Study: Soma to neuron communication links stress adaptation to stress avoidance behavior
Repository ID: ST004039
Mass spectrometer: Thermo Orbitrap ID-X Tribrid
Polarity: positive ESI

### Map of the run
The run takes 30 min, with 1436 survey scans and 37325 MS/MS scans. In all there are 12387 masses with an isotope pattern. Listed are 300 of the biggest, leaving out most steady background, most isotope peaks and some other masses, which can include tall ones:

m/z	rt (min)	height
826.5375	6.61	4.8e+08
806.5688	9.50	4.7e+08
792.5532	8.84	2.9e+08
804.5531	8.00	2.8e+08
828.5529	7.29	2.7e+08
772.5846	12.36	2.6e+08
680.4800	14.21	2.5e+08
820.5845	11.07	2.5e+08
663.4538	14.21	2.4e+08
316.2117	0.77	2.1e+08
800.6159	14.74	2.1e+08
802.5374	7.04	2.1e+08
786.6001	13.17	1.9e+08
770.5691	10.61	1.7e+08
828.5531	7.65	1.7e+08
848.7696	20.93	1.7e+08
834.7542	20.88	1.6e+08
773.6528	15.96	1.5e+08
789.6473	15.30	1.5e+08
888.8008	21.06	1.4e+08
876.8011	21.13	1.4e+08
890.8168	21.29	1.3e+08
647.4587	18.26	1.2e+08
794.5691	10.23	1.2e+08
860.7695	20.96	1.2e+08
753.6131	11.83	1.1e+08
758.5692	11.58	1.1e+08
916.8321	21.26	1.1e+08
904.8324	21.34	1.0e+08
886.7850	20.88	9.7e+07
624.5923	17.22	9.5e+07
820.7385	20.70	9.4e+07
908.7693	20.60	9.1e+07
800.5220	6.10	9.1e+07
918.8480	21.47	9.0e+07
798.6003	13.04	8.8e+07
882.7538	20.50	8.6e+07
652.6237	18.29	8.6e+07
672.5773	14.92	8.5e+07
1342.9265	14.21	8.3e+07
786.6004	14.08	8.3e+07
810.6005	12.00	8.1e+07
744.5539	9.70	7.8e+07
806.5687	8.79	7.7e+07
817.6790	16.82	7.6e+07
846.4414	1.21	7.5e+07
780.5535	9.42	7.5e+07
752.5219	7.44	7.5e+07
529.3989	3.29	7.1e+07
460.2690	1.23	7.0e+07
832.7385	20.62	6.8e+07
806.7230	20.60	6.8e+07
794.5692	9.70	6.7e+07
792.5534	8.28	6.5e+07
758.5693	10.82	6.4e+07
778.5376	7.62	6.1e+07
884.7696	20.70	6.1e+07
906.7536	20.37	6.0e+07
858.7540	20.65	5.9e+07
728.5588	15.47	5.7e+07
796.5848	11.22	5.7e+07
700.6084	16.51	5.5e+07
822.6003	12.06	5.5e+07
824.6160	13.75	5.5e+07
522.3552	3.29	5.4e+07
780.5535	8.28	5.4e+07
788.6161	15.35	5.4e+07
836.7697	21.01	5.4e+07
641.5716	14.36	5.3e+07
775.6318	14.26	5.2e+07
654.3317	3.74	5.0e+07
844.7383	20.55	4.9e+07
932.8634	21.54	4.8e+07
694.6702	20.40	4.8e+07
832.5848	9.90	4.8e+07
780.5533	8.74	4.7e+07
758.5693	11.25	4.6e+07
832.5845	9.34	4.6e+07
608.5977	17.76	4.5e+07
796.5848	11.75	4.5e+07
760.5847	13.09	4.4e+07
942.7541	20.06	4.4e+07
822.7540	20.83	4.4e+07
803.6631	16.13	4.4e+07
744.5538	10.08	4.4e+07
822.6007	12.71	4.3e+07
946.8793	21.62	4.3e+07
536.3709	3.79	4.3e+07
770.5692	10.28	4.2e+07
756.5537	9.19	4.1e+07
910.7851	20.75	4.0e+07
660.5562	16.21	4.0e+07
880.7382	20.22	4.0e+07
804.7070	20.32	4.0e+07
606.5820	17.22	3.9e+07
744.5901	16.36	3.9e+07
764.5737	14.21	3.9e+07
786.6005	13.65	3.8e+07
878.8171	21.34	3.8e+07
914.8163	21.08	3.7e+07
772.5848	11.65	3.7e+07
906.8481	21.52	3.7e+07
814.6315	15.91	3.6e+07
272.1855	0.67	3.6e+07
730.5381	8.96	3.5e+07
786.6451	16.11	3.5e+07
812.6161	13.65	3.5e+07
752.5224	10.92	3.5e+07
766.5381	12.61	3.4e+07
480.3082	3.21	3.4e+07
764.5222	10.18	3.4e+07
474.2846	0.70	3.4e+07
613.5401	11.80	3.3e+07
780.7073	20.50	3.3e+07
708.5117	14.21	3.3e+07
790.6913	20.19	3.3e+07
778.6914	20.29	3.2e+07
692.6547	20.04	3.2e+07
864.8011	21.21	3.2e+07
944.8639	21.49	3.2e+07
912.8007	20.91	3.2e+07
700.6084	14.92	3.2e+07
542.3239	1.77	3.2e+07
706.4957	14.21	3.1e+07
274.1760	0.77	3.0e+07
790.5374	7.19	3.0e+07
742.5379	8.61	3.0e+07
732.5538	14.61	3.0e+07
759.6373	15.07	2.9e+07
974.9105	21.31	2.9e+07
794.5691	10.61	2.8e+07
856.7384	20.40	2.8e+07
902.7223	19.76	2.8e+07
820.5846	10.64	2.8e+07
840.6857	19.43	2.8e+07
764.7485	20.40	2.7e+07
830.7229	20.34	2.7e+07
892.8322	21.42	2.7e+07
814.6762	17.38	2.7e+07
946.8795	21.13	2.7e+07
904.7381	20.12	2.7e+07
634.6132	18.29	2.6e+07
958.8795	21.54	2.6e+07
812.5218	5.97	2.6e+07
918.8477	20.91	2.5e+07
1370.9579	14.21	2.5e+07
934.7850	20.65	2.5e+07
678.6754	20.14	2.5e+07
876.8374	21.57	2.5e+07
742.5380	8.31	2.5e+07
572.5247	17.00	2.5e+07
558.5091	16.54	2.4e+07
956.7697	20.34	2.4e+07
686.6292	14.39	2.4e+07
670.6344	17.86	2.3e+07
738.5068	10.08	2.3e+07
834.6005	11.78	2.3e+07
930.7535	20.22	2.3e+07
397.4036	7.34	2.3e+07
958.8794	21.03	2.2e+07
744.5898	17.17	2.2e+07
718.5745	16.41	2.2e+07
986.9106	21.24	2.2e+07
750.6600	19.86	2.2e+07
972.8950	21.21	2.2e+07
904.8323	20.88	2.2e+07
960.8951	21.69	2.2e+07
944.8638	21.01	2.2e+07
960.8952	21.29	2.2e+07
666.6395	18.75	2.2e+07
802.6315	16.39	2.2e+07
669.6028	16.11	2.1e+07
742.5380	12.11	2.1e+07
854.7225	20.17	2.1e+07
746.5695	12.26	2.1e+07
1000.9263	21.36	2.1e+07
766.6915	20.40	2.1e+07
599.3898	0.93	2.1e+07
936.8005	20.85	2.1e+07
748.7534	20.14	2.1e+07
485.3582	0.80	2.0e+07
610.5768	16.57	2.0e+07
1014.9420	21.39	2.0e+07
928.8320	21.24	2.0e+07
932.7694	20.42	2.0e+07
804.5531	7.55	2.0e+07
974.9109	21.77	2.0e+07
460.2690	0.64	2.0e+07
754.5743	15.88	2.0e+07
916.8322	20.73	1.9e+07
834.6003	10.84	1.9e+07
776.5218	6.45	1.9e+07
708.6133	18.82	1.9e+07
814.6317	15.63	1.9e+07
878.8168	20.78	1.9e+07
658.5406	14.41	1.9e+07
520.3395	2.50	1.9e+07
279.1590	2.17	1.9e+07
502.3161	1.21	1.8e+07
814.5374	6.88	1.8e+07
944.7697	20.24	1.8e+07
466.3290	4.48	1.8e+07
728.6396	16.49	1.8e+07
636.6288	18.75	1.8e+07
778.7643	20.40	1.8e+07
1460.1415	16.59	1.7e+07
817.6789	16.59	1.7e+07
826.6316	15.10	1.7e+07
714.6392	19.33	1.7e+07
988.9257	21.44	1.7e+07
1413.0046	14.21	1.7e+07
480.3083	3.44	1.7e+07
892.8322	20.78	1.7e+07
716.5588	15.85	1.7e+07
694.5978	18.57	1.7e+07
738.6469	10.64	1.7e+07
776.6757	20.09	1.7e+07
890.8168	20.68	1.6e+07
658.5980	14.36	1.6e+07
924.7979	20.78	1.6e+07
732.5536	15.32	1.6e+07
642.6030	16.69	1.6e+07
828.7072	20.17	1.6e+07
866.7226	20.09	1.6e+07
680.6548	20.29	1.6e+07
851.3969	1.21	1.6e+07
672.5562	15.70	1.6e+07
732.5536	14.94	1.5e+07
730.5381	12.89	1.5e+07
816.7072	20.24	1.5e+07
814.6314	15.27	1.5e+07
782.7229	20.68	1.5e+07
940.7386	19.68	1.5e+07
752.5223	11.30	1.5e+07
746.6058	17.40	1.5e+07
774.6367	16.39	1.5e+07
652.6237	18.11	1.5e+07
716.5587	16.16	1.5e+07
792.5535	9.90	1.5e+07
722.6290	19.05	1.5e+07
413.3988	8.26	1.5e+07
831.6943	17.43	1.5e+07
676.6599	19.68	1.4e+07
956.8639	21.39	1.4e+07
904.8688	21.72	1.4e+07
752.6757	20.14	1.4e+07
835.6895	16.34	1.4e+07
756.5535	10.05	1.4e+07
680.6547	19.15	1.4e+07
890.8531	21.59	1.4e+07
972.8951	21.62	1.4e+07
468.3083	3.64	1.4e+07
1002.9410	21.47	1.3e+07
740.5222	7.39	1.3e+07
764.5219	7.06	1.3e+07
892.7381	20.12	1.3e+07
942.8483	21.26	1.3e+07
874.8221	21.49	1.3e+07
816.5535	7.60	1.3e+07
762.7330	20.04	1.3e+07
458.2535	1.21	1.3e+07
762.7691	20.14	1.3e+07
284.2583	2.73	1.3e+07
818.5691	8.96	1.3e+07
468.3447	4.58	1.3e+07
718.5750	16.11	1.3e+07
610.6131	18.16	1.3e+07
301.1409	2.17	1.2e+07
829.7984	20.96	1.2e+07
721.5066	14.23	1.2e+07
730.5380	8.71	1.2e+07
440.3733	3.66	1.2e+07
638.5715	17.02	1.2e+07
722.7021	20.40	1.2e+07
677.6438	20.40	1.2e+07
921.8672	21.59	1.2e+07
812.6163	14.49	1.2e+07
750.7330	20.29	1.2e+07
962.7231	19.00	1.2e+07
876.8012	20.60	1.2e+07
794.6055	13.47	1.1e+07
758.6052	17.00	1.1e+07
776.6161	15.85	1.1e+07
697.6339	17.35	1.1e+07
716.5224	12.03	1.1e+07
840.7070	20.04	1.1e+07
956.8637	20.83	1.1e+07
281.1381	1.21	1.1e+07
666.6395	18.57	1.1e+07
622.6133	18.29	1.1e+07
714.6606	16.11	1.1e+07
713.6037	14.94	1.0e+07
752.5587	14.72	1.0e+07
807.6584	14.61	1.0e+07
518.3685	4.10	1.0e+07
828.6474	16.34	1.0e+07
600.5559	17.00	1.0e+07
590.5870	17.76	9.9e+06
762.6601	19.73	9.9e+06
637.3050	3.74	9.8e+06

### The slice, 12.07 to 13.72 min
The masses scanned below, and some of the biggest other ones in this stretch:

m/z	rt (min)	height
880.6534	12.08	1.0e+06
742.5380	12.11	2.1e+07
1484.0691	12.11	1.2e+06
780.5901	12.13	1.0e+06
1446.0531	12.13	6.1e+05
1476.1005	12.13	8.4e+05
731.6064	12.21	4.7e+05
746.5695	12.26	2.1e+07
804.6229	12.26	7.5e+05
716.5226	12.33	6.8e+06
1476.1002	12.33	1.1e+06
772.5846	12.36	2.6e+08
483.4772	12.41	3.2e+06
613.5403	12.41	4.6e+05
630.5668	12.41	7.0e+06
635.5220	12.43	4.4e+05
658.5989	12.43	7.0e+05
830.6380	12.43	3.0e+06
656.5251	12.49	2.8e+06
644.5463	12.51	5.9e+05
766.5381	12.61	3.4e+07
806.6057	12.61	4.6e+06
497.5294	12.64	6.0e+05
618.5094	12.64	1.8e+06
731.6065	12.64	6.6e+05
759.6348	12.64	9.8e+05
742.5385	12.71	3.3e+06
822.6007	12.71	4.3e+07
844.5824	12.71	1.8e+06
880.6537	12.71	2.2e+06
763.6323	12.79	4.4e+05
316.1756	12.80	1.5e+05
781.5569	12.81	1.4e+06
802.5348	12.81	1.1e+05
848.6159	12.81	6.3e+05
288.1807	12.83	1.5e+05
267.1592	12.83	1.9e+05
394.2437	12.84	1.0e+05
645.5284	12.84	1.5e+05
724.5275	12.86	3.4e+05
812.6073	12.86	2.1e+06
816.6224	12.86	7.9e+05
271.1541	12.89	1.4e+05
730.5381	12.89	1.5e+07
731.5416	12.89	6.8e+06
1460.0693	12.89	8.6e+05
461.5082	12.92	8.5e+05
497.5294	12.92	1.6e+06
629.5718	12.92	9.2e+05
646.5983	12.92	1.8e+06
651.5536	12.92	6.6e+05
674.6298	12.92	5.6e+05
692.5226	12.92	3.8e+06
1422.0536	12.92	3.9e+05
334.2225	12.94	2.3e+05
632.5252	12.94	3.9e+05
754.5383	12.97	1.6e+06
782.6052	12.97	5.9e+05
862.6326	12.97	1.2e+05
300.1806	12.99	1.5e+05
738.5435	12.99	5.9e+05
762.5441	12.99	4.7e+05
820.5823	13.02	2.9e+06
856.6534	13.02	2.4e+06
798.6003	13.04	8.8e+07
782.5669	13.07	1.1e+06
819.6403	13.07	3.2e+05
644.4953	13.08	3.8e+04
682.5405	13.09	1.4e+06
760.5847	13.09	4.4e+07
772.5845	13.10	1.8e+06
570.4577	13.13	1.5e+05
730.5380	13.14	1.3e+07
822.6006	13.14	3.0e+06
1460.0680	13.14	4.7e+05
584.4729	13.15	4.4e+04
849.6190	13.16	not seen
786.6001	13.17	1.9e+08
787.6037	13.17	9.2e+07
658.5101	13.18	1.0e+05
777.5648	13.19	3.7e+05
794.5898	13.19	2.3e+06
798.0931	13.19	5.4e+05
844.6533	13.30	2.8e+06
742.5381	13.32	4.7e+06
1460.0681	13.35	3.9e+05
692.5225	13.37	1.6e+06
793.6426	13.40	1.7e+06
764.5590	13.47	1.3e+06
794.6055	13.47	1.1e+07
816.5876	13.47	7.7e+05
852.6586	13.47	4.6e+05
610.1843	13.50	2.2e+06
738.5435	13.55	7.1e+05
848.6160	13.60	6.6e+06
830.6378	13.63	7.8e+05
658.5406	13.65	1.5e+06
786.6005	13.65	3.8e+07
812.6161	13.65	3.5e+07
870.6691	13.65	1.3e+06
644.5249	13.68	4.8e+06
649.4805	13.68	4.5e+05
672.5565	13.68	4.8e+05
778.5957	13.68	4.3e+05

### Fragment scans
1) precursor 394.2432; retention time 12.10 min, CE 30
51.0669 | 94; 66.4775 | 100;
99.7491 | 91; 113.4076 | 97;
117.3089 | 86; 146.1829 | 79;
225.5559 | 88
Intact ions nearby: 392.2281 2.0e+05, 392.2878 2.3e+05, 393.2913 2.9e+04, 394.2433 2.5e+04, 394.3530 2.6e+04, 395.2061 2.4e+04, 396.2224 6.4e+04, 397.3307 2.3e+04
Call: Ion formula probably C18H36NO8+. This ion alone may not settle the call. Much of the strong signal is not assigned to this ion. The spectrum may be mixed.

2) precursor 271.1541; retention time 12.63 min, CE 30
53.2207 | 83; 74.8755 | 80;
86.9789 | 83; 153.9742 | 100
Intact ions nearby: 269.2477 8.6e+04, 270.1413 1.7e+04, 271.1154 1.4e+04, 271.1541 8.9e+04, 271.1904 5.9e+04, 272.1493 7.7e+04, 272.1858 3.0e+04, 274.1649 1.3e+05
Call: Ion formula probably C14H23O5+. This ion alone may not settle the call. Much of the strong signal is not assigned to this ion.

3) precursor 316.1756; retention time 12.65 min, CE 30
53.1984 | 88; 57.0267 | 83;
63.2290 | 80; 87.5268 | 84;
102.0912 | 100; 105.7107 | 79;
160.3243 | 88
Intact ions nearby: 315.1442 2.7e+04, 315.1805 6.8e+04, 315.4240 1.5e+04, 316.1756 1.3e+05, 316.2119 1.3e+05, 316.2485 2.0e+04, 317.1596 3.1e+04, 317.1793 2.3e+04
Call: Ion formula probably C15H26NO6+. A better scan would help confirm this. Much of the strong signal is not assigned to this ion. The spectrum may be mixed.

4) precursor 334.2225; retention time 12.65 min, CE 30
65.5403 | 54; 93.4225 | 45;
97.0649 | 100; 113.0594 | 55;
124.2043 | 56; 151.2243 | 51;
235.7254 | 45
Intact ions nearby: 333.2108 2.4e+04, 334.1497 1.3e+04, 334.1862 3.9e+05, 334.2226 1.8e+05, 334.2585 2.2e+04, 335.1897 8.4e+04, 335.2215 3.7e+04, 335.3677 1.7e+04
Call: Composition C16H32NO6+; not identified further. A better scan would help confirm this. Much of the strong signal is not assigned to this ion. The spectrum may be mixed.

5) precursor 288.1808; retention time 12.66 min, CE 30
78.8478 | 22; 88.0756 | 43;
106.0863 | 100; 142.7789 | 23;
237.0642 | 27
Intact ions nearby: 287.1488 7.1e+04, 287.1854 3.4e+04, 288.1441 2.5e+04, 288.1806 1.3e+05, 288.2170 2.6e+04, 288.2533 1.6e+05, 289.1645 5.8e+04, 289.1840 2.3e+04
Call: Ion formula probably C14H26NO5+. (p = 0.64) The spectrum may be mixed.
Peaks: m/z 88.0756 C4H10NO+; m/z 106.0863 C4H12NO2+

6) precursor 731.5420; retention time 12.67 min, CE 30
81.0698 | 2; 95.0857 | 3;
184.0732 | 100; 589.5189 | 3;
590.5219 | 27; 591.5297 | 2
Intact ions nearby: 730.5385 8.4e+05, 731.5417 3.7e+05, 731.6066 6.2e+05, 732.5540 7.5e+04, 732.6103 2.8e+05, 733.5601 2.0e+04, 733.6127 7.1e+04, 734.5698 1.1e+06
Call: Composition C40H77NO8P+; not identified further. (p = 0.98) Class: Glycerophospholipids. What was isolated is the M+1 isotope of that ion. The spectrum may be mixed.

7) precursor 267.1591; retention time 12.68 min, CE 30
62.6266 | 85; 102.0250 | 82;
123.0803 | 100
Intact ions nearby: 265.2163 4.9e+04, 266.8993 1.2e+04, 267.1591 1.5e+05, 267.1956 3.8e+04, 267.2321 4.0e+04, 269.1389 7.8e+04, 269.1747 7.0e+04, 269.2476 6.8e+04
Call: Composition C15H23O4+; not identified further. A better scan would help confirm this. Much of the strong signal is not assigned to this ion.

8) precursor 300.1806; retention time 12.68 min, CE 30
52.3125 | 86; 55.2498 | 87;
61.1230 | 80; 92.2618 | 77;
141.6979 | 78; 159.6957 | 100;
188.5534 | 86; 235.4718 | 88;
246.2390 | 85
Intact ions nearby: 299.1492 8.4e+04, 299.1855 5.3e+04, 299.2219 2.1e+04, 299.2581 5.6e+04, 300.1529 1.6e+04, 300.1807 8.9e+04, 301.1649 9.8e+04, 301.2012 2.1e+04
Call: Ion formula probably C15H26NO5+. This ion alone may not settle the call. Much of the strong signal is not assigned to this ion.

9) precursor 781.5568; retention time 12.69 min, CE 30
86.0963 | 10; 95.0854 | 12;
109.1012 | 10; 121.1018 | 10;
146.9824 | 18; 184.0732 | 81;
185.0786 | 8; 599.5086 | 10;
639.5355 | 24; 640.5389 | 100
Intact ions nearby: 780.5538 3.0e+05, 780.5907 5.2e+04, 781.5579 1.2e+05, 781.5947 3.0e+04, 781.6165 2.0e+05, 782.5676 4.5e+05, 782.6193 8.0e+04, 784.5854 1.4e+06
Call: Composition C44H79NO8P+; not identified further. (p = 0.94) Class: Glycerophospholipids. What was isolated is the M+1 isotope of that ion. The spectrum may be mixed.

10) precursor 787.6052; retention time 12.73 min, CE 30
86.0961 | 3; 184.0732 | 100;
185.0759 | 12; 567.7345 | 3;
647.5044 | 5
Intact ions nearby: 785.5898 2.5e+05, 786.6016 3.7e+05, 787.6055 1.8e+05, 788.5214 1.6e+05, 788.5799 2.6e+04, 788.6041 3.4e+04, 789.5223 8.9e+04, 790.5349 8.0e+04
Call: Composition C44H85NO8P+; not identified further. What was isolated is the M+1 isotope of that ion. (p = 0.96)

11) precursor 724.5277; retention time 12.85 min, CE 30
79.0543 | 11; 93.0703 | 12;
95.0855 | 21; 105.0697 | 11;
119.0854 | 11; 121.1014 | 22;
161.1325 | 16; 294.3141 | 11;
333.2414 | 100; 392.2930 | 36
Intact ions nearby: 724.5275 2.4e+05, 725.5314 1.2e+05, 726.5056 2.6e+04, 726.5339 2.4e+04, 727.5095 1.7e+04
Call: Composition C41H75NO7P+; not identified further. (p = 0.98). Class: Glycerophospholipids.
Peaks: m/z 79.0543 C6H7+; m/z 93.0703 C7H9+; m/z 95.0855 C7H11+; m/z 105.0697 C8H9+; m/z 119.0854 C9H11+; m/z 121.1014 C9H13+; m/z 161.1325 C12H17+; m/z 294.3141 C20H40N+; m/z 333.2414 C21H33O3+; m/z 392.2930 C27H38NO+

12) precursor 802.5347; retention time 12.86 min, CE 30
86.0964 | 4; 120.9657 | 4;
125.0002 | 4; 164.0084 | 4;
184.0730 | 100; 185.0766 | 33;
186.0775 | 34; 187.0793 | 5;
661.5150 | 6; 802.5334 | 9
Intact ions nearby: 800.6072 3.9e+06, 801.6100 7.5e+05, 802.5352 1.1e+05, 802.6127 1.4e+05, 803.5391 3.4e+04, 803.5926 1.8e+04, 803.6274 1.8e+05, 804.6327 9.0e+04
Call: Composition C44H78NNaO8P+; not identified further. This ion alone may not settle the call. (p = 0.95).
Peaks: m/z 86.0964 C5H12N+; m/z 661.5150 C42H70NaO4+; m/z 802.5334 C44H78NNaO8P+ (precursor)

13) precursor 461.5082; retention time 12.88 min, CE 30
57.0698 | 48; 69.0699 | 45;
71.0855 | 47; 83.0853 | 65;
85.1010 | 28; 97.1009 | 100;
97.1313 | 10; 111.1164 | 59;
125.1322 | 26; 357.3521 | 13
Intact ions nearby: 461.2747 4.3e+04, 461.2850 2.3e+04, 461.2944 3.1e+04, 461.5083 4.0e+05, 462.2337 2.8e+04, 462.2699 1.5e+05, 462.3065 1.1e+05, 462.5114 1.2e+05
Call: The ion is best explained as C33H65+.
Peaks: m/z 57.0698 C4H9+; m/z 69.0699 C5H9+; m/z 71.0855 C5H11+; m/z 83.0853 C6H11+; m/z 85.1010 C6H13+; m/z 97.1009 C7H13+; m/z 111.1164 C8H15+; m/z 125.1322 C9H17+

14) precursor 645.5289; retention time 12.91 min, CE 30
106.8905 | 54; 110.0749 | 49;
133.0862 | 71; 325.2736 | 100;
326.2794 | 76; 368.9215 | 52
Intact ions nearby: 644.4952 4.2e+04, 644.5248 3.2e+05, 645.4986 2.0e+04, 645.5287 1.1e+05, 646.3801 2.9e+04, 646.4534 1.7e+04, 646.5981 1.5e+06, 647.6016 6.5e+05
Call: Ion formula probably C40H70NO5+. What was isolated is the M+1 isotope of that ion.

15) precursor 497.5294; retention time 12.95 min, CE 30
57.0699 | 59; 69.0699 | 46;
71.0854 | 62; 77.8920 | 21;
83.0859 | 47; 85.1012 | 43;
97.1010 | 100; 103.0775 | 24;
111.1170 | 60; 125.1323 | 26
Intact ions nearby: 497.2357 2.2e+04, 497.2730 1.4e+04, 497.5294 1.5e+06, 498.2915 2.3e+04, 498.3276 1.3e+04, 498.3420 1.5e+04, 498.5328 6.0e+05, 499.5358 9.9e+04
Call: Ion formula probably C33H69O2+. (p = 0.64).
Peaks: m/z 57.0699 C4H9+; m/z 69.0699 C5H9+; m/z 71.0854 C5H11+; m/z 83.0859 C6H11+; m/z 85.1012 C6H13+; m/z 97.1010 C7H13+; m/z 111.1170 C8H15+; m/z 125.1323 C9H17+
Chance of each structure for C33H68O2 [M+H]+: tritriacontane-1,33-diol, OCCCCCCCCCCCCCCCCCCCCCCCCCCCCCCCCCO: 0.09; CCCCCCCCCCCCCCCC(O)CCCCCCCCCCCCCCCCCO (in silico): 0.05; none of these: 0.86

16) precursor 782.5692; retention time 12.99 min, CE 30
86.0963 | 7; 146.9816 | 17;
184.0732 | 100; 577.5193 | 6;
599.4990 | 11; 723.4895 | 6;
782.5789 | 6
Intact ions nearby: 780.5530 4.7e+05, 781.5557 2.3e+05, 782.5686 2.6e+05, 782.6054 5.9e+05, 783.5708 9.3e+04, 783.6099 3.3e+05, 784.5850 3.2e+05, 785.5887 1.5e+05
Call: Composition C42H82NNaO8P+; not identified further. (p = 0.97). Class: Glycerophospholipids.
Peaks: m/z 86.0963 C5H12N+; m/z 146.9816 C2H5NaO4P+; m/z 577.5193 C37H69O4+; m/z 599.4990 C37H68NaO4+

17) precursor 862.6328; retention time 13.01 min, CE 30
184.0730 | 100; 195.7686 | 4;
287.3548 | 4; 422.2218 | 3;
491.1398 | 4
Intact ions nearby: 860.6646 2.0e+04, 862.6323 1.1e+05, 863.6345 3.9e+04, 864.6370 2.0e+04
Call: phosphatidylcholine; PC 42:6; C50H88NO8P; [M+H]+. Only the total of carbons and double bonds is known.
Peaks: m/z 184.0730 C5H15NO4P+

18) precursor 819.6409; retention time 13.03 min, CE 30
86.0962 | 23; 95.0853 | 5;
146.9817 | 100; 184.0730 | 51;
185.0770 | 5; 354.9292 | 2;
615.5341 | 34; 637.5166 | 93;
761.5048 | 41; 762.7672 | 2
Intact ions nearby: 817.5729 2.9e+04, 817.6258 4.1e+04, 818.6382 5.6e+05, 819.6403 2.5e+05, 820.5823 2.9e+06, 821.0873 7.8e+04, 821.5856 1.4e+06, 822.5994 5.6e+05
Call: By mass alone: 95.0853 C7H11+, 86.0962 C5H12N+.

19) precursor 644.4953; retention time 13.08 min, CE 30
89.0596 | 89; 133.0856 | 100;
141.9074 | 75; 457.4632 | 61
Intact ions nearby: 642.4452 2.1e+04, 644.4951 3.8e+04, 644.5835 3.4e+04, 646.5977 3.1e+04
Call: Ion formula probably C32H70NO11+. A better scan would help confirm this. (p = 0.70).
Peaks: m/z 89.0596 C4H9O2+; m/z 133.0856 C6H13O3+
Chance of each structure for C32H66O11 [M+NH4]+: CCCCCCCCCCCCOCCOCCOCCOCCOCCOCCOCCOCCOCCOCCO: 0.22; none of these: 0.78

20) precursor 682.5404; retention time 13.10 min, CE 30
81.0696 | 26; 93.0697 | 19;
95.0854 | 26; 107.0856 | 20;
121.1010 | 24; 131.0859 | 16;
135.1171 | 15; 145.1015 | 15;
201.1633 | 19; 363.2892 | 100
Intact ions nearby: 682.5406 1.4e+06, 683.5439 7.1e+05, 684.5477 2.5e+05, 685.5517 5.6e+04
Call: Ion formula probably C43H72NO5+.
Peaks: m/z 81.0696 C6H9+; m/z 93.0697 C7H9+; m/z 95.0854 C7H11+; m/z 107.0856 C8H11+; m/z 121.1010 C9H13+; m/z 131.0859 C10H11+; m/z 135.1171 C10H15+; m/z 145.1015 C11H13+; m/z 201.1633 C15H21+; m/z 363.2892 C23H39O3+

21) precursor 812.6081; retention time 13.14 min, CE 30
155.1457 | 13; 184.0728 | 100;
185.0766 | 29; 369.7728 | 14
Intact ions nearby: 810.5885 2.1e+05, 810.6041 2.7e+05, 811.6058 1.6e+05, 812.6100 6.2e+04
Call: Likely the lipid PC 38:4 (C46H84NO8P, [M+H]+). What was isolated is the M+2 isotope of that ion. (p = 0.84)

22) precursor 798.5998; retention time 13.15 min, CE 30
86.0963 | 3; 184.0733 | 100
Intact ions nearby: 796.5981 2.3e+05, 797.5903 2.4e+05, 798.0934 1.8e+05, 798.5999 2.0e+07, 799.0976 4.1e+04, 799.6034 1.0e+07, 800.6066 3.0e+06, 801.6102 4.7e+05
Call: Ion formula probably C45H85NO8P+.
Peaks: m/z 184.0733 C5H15NO4P+

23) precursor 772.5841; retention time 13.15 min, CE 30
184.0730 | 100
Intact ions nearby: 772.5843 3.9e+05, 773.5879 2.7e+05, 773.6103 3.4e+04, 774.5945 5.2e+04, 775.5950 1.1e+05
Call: Composition C43H83NO8P+; not identified further. (p = 1.00).
Peaks: m/z 184.0730 C5H15NO4P+

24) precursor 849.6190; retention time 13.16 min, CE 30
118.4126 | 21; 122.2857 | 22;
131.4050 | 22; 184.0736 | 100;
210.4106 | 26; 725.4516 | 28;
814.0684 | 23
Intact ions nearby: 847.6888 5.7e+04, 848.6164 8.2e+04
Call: Ion formula probably C49H87NO8P+. What was isolated is the M+1 isotope of that ion.

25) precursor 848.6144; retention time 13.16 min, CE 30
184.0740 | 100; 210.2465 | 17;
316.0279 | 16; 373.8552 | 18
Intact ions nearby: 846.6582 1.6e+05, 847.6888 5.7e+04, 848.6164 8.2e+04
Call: Ion formula probably C49H87NO8P+. A better scan would help confirm this. (p = 0.88).
Peaks: m/z 184.0740 C5H15NO4P+

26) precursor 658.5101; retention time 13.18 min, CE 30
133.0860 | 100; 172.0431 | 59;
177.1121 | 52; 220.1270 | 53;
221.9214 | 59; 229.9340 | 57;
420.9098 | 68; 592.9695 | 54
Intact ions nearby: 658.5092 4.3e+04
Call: Ion formula probably C33H72NO11+. Much of the strong signal is not assigned to this ion.

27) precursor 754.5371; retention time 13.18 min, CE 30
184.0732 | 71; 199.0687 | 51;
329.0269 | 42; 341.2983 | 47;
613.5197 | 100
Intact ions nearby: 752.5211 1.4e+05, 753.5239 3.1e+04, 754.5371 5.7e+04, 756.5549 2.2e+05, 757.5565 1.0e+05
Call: Composition C42H77NO8P+; not identified further. (p = 0.97). Class: Glycerophospholipids.
Peaks: m/z 184.0732 C5H15NO4P+; m/z 613.5197 C40H69O4+

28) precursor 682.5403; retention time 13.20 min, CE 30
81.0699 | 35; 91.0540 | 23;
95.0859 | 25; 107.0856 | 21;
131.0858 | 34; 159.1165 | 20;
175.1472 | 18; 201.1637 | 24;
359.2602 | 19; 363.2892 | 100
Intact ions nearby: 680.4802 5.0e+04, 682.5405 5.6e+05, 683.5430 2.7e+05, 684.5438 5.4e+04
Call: Ion formula probably C43H72NO5+.
Peaks: m/z 81.0699 C6H9+; m/z 91.0540 C7H7+; m/z 95.0859 C7H11+; m/z 107.0856 C8H11+; m/z 131.0858 C10H11+; m/z 159.1165 C12H15+; m/z 175.1472 C13H19+; m/z 201.1637 C15H21+; m/z 359.2602 C26H33N+•; m/z 363.2892 C23H39O3+

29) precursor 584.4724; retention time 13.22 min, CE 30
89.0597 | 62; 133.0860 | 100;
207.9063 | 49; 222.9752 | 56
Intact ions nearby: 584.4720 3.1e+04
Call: Ion C30H66NO9+, likely [M+NH4]+ of C30H62O9; structure open. (p = 0.71).
Peaks: m/z 89.0597 C4H9O2+; m/z 133.0860 C6H13O3+
Chance of each structure for C30H62O9 [M+NH4]+: CCCCCCCCCCCCCCOCCOCCOCCOCCOCCOCCOCCOCCO: 0.29; none of these: 0.71

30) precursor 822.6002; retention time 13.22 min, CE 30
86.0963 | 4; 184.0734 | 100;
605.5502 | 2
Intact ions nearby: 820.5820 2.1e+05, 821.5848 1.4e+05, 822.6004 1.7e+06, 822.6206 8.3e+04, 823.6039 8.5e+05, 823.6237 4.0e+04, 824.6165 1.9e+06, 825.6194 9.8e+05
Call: Composition C47H85NO8P+; not identified further. (p = 0.99).
Peaks: m/z 184.0734 C5H15NO4P+

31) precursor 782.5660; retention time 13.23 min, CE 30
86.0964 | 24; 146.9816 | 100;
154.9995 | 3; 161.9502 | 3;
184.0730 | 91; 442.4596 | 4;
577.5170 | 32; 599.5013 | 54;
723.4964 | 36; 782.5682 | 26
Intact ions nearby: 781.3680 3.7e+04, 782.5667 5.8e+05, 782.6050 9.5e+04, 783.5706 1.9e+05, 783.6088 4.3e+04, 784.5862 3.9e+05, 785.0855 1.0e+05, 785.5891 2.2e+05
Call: Composition C42H82NNaO8P+; not identified further. (p = 0.97).
Peaks: m/z 86.0964 C5H12N+; m/z 146.9816 C2H5NaO4P+; m/z 782.5682 C42H82NNaO8P+ (precursor)

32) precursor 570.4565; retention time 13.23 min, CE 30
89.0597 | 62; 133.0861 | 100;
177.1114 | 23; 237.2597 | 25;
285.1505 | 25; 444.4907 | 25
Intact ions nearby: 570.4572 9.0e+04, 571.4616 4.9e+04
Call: Ion C29H64NO9+, likely [M+NH4]+ of C29H60O9; structure open. (p = 0.84).
Peaks: m/z 89.0597 C4H9O2+; m/z 133.0861 C6H13O3+; m/z 177.1114 C8H17O4+
Chance of each structure for C29H60O9 [M+NH4]+: CCCCCCCCCCCCCOCCOCCOCCOCCOCCOCCOCCOCCO: 0.28; CC(C)CCCCCCCCCCOCCOCCOCCOCCOCCOCCOCCOCCO: 0.03; none of these: 0.69

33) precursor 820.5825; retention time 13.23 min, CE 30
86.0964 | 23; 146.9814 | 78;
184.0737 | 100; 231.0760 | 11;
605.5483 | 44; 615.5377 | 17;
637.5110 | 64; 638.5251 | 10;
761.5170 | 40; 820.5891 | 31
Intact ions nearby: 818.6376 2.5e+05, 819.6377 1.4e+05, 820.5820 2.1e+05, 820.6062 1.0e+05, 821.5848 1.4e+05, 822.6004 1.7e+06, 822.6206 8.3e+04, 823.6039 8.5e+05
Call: Composition C45H84NNaO8P+; not identified further. (p = 0.96). Class: Glycerophospholipids. This ion alone may not settle the call.
Peaks: m/z 86.0964 C5H12N+; m/z 146.9814 C2H5NaO4P+; m/z 231.0760 C8H17NaO4P+; m/z 615.5377 C43H69NO+•; m/z 820.5891 C45H84NNaO8P+ (precursor)

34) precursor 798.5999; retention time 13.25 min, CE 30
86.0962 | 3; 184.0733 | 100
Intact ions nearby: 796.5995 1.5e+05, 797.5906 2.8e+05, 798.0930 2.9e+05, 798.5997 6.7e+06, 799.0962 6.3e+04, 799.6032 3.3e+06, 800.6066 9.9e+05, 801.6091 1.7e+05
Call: Ion formula probably C45H85NO8P+.
Peaks: m/z 184.0733 C5H15NO4P+

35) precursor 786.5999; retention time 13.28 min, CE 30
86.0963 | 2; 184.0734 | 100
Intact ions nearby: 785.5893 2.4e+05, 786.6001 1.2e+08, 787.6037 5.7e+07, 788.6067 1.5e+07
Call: Composition C44H85NO8P+; not identified further. (p = 1.00).
Peaks: m/z 184.0734 C5H15NO4P+

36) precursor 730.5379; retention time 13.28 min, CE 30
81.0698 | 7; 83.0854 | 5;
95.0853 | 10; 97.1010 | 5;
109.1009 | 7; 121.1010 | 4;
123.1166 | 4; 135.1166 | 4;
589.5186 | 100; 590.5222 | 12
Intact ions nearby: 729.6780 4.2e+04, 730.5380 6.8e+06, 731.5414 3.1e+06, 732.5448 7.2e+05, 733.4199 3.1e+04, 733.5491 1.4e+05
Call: PE 35:2, C40H76NO8P, [M+H]+; phosphatidylethanolamine by its class-specific fragments.
Peaks: m/z 81.0698 C6H9+; m/z 83.0854 C6H11+; m/z 95.0853 C7H11+; m/z 97.1010 C7H13+; m/z 109.1009 C8H13+; m/z 121.1010 C9H13+; m/z 135.1166 C10H15+; m/z 589.5186 C38H69O4+

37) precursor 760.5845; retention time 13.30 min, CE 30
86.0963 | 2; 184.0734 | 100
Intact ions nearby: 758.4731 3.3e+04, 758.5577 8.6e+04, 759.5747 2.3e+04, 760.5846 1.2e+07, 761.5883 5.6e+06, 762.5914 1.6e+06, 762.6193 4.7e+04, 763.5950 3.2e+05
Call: Ion C42H83NO8P+, likely [M+H]+ of C42H82NO8P; structure open. (p = 0.94). Class: Glycerophospholipids.
Peaks: m/z 184.0734 C5H15NO4P+

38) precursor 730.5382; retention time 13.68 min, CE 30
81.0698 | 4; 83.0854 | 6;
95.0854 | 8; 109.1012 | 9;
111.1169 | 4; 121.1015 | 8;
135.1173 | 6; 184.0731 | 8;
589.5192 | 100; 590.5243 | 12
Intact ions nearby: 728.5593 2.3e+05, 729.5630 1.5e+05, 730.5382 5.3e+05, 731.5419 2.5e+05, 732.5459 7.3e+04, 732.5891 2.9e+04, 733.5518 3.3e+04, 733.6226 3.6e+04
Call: Composition C40H77NO8P+; not identified further. (p = 1.00).
Peaks: m/z 81.0698 C6H9+; m/z 83.0854 C6H11+; m/z 95.0854 C7H11+; m/z 109.1012 C8H13+; m/z 121.1015 C9H13+; m/z 135.1173 C10H15+; m/z 184.0731 C5H15NO4P+; m/z 589.5192 C38H69O4+

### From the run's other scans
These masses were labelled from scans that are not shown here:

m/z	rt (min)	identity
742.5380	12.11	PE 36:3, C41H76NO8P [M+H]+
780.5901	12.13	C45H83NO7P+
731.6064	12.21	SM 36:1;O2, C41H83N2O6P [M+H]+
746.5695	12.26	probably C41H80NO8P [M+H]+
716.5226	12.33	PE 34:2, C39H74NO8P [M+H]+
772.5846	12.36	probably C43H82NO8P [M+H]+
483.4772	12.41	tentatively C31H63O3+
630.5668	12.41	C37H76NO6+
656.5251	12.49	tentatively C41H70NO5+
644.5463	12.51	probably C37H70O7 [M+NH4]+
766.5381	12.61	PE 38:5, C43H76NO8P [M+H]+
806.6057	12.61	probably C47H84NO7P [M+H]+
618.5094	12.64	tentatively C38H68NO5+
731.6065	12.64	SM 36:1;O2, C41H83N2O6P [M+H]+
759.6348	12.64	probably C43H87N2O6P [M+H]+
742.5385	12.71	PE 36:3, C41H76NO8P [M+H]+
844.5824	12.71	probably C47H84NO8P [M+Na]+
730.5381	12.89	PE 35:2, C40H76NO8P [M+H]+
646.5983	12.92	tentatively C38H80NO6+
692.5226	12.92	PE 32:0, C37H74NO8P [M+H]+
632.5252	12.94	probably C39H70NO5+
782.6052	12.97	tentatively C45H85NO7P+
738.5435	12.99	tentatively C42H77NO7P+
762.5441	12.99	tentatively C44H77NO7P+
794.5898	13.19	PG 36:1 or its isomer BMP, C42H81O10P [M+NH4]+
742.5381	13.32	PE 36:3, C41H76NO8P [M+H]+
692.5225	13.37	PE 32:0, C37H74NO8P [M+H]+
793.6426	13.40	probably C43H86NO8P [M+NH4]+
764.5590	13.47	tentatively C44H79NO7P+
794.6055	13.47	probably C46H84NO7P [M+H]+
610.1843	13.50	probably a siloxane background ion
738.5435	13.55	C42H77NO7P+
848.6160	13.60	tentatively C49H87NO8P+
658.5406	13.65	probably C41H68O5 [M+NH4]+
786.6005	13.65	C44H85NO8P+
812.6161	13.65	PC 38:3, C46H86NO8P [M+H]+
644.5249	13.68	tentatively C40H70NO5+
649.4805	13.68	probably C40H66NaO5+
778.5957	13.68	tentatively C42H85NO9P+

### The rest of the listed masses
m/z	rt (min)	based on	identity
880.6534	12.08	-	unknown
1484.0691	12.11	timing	probably [2M+H]+ of the molecule that gives 742.5380 (PE 36:3)
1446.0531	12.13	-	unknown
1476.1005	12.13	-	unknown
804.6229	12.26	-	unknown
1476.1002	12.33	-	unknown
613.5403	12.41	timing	probably [M+H]+ of the molecule that gives 630.5668 (C37H72O6)
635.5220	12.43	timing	probably [M+Na]+ of the molecule that gives 630.5668 (C37H72O6)
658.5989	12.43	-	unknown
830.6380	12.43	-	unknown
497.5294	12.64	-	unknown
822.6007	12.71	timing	probably [M+H]+ of the molecule that gives 844.5824 (C47H84NO8P)
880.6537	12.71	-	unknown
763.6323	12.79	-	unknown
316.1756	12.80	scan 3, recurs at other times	tentatively C15H26NO6+ (the spectrum may be mixed) (perhaps background, or a peak's tail)
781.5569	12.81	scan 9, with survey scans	probably an isotope peak of 780.5535
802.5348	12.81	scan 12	probably C44H78NNaO8P+
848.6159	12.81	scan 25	tentatively C49H87NO8P+
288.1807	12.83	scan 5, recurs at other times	tentatively C14H26NO5+ (the spectrum may be mixed) (perhaps background, or a peak's tail)
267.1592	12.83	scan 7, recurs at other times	probably C15H23O4+ (the spectrum may be mixed) (perhaps background, or a peak's tail)
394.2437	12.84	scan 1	tentatively C18H36NO8+ (the spectrum may be mixed)
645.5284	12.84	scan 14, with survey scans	probably an isotope peak of 644.5251
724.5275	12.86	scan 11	C41H75NO7P+
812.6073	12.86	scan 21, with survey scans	probably an isotope peak of 810.6003
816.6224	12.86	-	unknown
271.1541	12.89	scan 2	tentatively C14H23O5+ (the spectrum may be mixed)
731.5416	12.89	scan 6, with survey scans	probably an isotope peak of 730.5381
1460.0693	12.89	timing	probably [2M+H]+ of the molecule that gives 730.5381 (PE 35:2)
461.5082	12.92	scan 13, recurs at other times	C33H65+ (perhaps background, or a peak's tail)
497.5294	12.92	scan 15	tentatively C33H69O2+
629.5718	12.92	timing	probably [M+H]+ of the molecule that gives 646.5983 (tentatively C38H76O6)
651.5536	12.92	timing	probably [M+Na]+ of the molecule that gives 646.5983 (tentatively C38H76O6)
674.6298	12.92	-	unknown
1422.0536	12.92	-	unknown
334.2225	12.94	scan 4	probably C16H32NO6+ (the spectrum may be mixed)
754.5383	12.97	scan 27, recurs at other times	C42H77NO8P+ (perhaps background, or a peak's tail)
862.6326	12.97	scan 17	PC 42:6, C50H88NO8P [M+H]+
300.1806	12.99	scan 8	tentatively C15H26NO5+ (the spectrum may be mixed)
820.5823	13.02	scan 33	probably C45H84NNaO8P+
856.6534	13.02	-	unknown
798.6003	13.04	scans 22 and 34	tentatively C45H85NO8P+
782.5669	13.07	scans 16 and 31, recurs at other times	C42H82NNaO8P+ (perhaps background, or a peak's tail)
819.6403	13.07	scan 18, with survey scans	probably an isotope peak of 818.6380
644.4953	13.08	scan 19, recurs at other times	tentatively C32H70NO11+ (perhaps background, or a peak's tail)
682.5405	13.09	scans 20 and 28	tentatively C43H72NO5+
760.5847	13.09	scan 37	probably C42H82NO8P [M+H]+
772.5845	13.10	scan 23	C43H83NO8P+
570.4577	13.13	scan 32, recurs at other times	probably C29H60O9 [M+NH4]+ (perhaps background, or a peak's tail)
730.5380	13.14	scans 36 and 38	PE 35:2, C40H76NO8P [M+H]+
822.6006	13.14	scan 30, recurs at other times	C47H85NO8P+ (perhaps background, or a peak's tail)
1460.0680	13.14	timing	probably [2M+H]+ of the molecule that gives 730.5380 (PE 35:2)
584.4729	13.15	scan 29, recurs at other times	probably C30H62O9 [M+NH4]+ (perhaps background, or a peak's tail)
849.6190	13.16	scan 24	perhaps an isotope peak of C49H87NO8P+ (not in the survey scan, so doubtful)
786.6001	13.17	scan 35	C44H85NO8P+
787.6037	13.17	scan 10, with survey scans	probably an isotope peak of 786.6001
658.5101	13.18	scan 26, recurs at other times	tentatively C33H72NO11+ (the spectrum may be mixed) (perhaps background, or a peak's tail)
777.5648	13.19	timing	probably [M+H]+ of the molecule that gives 794.5898 (PG 36:1 or its isomer BMP)
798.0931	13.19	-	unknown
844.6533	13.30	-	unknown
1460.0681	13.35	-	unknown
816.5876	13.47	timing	probably [M+Na]+ of the molecule that gives 794.6055 (C46H84NO7P)
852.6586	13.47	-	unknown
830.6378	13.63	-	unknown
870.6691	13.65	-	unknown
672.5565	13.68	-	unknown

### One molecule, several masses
- At 12.11 min, 2 masses probably come from one molecule, PE 36:3 (C41H76NO8P): 742.5380 [M+H]+ and 1484.0691 [2M+H]+.
- At 12.41 min, 3 masses probably come from one molecule, C37H72O6: 630.5668 [M+NH4]+, 613.5403 [M+H]+ and 635.5220 [M+Na]+.
- At 12.71 min, 2 masses probably come from one molecule, C47H84NO8P: 844.5824 [M+Na]+ and 822.6007 [M+H]+.
- At 12.89 min, 2 masses probably come from one molecule, PE 35:2 (C40H76NO8P): 730.5381 [M+H]+ and 1460.0693 [2M+H]+.
- At 12.92 min, 3 masses probably come from one molecule, C38H76O6: 646.5983 [M+NH4]+, 629.5718 [M+H]+ and 651.5536 [M+Na]+.
- At 13.14 min, 2 masses probably come from one molecule, PE 35:2 (C40H76NO8P): 730.5380 [M+H]+ and 1460.0680 [2M+H]+.
- At 13.19 min, 2 masses probably come from one molecule, PG 36:1 or its isomer BMP (C42H81O10P): 794.5898 [M+NH4]+ and 777.5648 [M+H]+.
- At 13.47 min, 2 masses probably come from one molecule, C46H84NO7P: 794.6055 [M+H]+ and 816.5876 [M+Na]+.